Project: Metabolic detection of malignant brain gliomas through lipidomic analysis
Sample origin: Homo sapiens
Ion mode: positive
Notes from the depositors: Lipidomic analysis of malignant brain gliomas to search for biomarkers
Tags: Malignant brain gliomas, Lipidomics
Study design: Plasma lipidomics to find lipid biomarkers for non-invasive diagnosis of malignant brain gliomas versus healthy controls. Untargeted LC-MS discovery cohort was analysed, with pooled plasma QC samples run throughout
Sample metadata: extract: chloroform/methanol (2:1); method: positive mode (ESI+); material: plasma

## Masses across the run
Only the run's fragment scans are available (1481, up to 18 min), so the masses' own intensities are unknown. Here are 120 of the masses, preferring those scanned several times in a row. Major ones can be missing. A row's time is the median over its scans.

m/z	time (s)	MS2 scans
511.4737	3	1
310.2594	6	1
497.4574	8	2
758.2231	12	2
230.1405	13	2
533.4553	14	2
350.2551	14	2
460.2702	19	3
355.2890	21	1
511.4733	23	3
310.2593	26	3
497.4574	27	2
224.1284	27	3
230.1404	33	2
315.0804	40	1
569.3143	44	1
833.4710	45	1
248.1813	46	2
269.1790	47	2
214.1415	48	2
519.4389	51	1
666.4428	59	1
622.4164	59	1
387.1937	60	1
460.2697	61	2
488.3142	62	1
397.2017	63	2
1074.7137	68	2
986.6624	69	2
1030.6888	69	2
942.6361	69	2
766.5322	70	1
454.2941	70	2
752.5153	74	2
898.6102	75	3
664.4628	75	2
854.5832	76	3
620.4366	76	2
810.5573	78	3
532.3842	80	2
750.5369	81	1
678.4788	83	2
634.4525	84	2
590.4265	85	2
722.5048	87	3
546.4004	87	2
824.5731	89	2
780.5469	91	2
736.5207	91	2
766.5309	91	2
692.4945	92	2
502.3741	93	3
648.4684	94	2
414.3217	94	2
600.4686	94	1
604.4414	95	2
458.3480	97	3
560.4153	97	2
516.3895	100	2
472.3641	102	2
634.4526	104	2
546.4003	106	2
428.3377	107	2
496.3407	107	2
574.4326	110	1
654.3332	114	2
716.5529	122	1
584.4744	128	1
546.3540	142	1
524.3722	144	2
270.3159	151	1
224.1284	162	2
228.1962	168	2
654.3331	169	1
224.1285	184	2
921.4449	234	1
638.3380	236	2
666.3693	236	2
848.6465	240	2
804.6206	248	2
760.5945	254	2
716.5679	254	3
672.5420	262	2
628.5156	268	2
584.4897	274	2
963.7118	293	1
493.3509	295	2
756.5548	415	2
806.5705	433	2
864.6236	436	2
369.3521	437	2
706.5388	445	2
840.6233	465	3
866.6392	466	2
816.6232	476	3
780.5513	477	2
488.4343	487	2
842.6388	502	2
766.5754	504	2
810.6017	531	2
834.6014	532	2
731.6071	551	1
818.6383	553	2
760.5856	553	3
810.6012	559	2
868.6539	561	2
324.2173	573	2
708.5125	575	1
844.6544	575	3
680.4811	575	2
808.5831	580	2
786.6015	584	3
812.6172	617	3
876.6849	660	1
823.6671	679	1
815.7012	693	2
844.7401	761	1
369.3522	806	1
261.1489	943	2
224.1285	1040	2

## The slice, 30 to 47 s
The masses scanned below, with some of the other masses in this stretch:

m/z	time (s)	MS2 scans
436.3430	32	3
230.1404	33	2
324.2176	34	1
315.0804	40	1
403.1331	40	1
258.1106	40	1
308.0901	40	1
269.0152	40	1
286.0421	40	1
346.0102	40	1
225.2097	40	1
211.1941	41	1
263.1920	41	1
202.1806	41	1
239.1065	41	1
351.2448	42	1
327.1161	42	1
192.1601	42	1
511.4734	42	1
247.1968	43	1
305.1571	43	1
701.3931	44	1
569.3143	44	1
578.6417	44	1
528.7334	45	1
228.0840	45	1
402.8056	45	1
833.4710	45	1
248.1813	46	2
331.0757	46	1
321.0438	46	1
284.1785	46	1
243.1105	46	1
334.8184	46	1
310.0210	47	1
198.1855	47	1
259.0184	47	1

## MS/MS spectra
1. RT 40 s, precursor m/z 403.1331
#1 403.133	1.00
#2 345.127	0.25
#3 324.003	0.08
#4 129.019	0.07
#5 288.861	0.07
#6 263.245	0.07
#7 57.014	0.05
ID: Tentatively EGTA, O=C(O)CN(CCOCCOCCN(CC(=O)O)CC(=O)O)CC(=O)O (C14H24N2O10, [M+Na]+). Class: Carboxylic acids and derivatives.
Possible structures for C14H24N2O10 [M+Na]+ (probability):
EGTA, O=C(O)CN(CCOCCOCCN(CC(=O)O)CC(=O)O)CC(=O)O, p=0.64
not listed, p=0.36
Peaks:
129.019 = C5H5O4+
345.127 = C12H22N2NaO8+ (C2H2O2 lost)
403.133 = C14H24N2NaO10+ (precursor)

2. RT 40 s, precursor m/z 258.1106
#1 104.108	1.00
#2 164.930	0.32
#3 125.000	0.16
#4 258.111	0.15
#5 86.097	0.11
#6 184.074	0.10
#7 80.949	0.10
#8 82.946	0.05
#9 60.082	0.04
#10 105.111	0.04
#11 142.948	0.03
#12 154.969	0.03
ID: Ion formula C8H21NO6P+; adduct and structure open. Class: Glycerophospholipids.
Peaks:
86.097 = C5H12N+ (C3H9O6P lost)
104.108 = C5H14NO+ (C3H7O5P lost)
125.000 = C2H6O4P+ (C6H15NO2 lost)
184.074 = C5H15NO4P+ (C3H6O2 lost)
258.111 = C8H21NO6P+ (precursor)

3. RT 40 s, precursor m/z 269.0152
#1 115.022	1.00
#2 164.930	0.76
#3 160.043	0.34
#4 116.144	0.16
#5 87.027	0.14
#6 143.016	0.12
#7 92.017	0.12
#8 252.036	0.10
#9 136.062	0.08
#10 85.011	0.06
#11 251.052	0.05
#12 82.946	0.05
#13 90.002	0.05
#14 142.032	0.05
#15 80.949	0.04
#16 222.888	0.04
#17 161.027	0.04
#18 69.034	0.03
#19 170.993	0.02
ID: No confident match or formula.

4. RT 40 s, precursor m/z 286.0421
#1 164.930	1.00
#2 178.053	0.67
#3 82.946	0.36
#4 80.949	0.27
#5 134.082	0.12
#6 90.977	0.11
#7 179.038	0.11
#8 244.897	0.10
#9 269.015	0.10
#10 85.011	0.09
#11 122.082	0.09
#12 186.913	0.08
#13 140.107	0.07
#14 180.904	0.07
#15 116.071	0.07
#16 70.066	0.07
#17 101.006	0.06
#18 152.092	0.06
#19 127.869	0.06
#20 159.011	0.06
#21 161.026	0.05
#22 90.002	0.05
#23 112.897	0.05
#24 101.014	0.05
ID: By mass alone: 134.082 C5H12NO3+.

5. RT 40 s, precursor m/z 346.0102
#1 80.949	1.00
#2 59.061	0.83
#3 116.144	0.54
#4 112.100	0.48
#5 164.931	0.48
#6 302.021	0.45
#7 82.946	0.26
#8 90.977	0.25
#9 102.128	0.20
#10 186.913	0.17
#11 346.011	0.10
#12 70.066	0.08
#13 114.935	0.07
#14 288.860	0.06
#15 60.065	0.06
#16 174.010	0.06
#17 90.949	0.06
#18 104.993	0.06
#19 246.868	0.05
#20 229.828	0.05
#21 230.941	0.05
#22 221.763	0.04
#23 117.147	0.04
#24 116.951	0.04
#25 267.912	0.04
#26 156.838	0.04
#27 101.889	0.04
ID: Likely inorganic or metal-containing ion.

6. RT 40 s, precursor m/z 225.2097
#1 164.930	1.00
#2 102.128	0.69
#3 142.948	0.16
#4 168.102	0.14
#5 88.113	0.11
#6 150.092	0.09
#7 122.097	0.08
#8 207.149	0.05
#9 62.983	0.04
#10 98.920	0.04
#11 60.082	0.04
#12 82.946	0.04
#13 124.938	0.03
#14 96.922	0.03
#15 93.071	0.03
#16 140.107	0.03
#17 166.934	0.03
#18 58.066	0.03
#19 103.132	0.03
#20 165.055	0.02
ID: By mass alone: 122.097 C8H12N+, 102.128 C6H16N+, 88.113 C5H14N+.

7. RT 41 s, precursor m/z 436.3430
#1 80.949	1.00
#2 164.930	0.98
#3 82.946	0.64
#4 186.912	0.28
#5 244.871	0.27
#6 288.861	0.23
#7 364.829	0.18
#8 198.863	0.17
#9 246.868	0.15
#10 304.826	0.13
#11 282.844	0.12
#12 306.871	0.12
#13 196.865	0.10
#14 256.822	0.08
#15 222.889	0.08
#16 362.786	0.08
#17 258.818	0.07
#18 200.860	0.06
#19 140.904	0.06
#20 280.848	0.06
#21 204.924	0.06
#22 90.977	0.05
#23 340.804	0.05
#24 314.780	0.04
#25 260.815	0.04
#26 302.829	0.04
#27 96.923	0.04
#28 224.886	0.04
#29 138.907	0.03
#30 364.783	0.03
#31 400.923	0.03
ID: Ion formula C26H46NO4+; adduct and structure open. A better scan would help confirm this. Some main peaks are unassigned, so the spectrum may be mixed.

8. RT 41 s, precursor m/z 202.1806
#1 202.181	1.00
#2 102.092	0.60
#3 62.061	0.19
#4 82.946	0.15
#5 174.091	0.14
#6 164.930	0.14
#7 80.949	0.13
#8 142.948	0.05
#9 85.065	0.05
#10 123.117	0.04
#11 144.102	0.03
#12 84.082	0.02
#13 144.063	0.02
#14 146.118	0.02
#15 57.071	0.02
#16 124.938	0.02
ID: [M+H]+ of C11H23NO2, probably 4-Hydroxy-1-(2-hydroxyethyl)-2,2,6,6-tetramethylpiperidine, CC1(C)CC(O)CC(C)(C)N1CCO. Class: Piperidines.
Possible structures for C11H23NO2 [M+H]+ (probability):
4-Hydroxy-1-(2-hydroxyethyl)-2,2,6,6-tetramethylpiperidine, CC1(C)CC(O)CC(C)(C)N1CCO, p=0.73
1-(2-hydroxyethyl)-2,2,5,6-tetramethylpiperidin-4-ol, CC1C(O)CC(C)(C)N(CCO)C1C, p=0.04
1-(2-hydroxyethyl)-2,2,5,5-tetramethylpiperidin-4-ol, CC1(C)CN(CCO)C(C)(C)CC1O, p=0.04
not listed, p=0.19
Peaks:
62.061 = C2H8NO+ (C9H16O lost)
85.065 = C5H9O+ (C6H15NO lost)
102.092 = C5H12NO+ (C6H12O lost)
123.117 = C9H15+
144.102 = C7H14NO2+ (C4H10 lost)
202.181 = C11H24NO2+ (precursor)

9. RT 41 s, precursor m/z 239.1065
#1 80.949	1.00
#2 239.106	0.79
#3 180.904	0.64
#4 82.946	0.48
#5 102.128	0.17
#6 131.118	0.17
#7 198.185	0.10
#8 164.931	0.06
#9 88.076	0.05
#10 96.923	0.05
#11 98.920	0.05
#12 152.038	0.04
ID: Best ion formula, uncertain: C8H19N2O4S+. This spectrum alone may not be enough to confirm it. Some main peaks are unassigned, so the spectrum may be mixed.

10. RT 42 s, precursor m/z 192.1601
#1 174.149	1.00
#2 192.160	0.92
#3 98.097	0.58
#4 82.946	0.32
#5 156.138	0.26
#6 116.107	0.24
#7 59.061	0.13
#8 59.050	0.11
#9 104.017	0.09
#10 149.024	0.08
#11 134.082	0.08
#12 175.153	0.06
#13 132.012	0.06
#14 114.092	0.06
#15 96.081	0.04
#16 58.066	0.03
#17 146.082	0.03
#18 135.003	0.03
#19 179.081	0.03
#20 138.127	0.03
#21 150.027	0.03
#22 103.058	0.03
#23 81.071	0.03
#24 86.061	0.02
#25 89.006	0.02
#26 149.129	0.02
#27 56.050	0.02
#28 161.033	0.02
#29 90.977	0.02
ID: [M+H]+ of C9H21NO3, probably Triisopropanolamine, CC(O)CN(CC(C)O)CC(C)O. Class: Organonitrogen compounds.
Possible structures for C9H21NO3 [M+H]+ (probability):
Triisopropanolamine, CC(O)CN(CC(C)O)CC(C)O, p=0.84
not listed, p=0.16
Peaks:
59.050 = C3H7O+ (C6H15NO2 lost)
98.097 = C6H12N+
114.092 = C6H12NO+
116.107 = C6H14NO+ (C3H8O2 lost)
134.082 = C5H12NO3+ (C4H10 lost)
156.138 = C9H18NO+ (2 H2O lost)
174.149 = C9H20NO2+ (H2O lost)
192.160 = C9H22NO3+ (precursor)

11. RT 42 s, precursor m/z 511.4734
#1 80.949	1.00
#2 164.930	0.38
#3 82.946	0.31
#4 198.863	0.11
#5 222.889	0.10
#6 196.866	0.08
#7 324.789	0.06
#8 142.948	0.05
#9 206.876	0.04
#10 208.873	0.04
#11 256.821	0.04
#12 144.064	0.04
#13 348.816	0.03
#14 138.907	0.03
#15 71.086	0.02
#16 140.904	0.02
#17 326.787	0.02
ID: Ion formula C32H63O4+; adduct and structure open. A better scan would help confirm this. Some main peaks are unassigned, so the spectrum may be mixed.

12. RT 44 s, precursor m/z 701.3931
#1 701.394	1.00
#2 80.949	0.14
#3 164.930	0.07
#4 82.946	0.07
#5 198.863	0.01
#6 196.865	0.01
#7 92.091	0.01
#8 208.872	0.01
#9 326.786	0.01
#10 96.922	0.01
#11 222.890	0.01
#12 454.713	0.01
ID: Best ion formula, uncertain: C30H62NaO16+. This ion alone may not settle the call.

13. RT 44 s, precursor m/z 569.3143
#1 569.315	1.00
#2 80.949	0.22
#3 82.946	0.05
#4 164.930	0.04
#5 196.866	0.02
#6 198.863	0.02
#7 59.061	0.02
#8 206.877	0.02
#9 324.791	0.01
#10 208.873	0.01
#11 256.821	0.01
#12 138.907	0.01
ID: Best ion formula, uncertain: C24H50NaO13+. This ion alone may not settle the call.

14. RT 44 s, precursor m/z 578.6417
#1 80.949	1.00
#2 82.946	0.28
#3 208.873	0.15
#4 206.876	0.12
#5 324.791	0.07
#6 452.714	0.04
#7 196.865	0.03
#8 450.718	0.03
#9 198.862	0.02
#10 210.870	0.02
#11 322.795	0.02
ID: Likely inorganic or metal-containing ion.

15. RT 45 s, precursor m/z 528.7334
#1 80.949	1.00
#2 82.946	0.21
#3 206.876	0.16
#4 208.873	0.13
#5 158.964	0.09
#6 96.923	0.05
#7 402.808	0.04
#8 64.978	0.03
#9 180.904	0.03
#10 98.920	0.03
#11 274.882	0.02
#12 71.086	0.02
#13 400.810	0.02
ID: Likely inorganic or metal-containing ion.

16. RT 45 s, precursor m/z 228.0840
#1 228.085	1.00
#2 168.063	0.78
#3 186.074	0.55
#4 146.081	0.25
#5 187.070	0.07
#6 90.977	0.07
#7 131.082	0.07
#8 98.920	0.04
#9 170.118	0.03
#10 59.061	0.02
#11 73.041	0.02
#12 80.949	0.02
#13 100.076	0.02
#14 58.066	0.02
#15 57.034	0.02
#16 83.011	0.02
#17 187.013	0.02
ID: Precursor loses C2H2O to 186.074, C2H4O2 to 168.063. By mass alone: 146.081 C6H12NO3+.

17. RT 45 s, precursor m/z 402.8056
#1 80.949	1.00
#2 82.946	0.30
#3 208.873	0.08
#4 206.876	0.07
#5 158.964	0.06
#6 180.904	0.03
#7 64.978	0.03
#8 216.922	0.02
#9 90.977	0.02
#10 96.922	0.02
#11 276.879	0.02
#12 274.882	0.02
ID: Likely inorganic or metal-containing ion.

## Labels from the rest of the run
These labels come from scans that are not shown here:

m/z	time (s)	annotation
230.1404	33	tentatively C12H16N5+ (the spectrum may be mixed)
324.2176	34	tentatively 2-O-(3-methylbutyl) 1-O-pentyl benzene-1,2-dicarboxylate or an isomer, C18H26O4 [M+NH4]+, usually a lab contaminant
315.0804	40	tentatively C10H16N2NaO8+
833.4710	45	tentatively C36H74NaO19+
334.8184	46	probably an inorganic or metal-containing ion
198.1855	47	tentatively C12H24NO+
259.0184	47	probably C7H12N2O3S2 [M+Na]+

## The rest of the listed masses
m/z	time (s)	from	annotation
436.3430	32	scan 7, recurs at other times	probably C26H46NO4+ (the spectrum may be mixed) (perhaps background, or a peak's tail)
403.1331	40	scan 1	tentatively EGTA, C14H24N2O10 [M+Na]+, usually a lab contaminant
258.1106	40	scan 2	C8H21NO6P+
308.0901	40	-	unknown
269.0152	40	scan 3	unknown
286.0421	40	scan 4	unknown
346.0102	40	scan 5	probably an inorganic or metal-containing ion
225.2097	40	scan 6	unknown
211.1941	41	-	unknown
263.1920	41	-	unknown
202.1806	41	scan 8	likely 4-Hydroxy-1-(2-hydroxyethyl)-2,2,6,6-tetramethylpiperidine, C11H23NO2 [M+H]+, usually a lab contaminant
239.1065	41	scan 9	tentatively C8H19N2O4S+ (the spectrum may be mixed)
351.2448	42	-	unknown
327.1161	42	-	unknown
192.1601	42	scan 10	likely Triisopropanolamine, C9H21NO3 [M+H]+, usually a lab contaminant
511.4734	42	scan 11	probably C32H63O4+ (the spectrum may be mixed)
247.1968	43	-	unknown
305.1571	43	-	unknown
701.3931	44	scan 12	tentatively C30H62NaO16+
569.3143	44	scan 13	tentatively C24H50NaO13+
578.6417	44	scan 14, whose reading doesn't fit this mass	unknown
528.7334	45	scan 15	probably an inorganic or metal-containing ion
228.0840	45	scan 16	unknown
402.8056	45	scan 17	probably an inorganic or metal-containing ion
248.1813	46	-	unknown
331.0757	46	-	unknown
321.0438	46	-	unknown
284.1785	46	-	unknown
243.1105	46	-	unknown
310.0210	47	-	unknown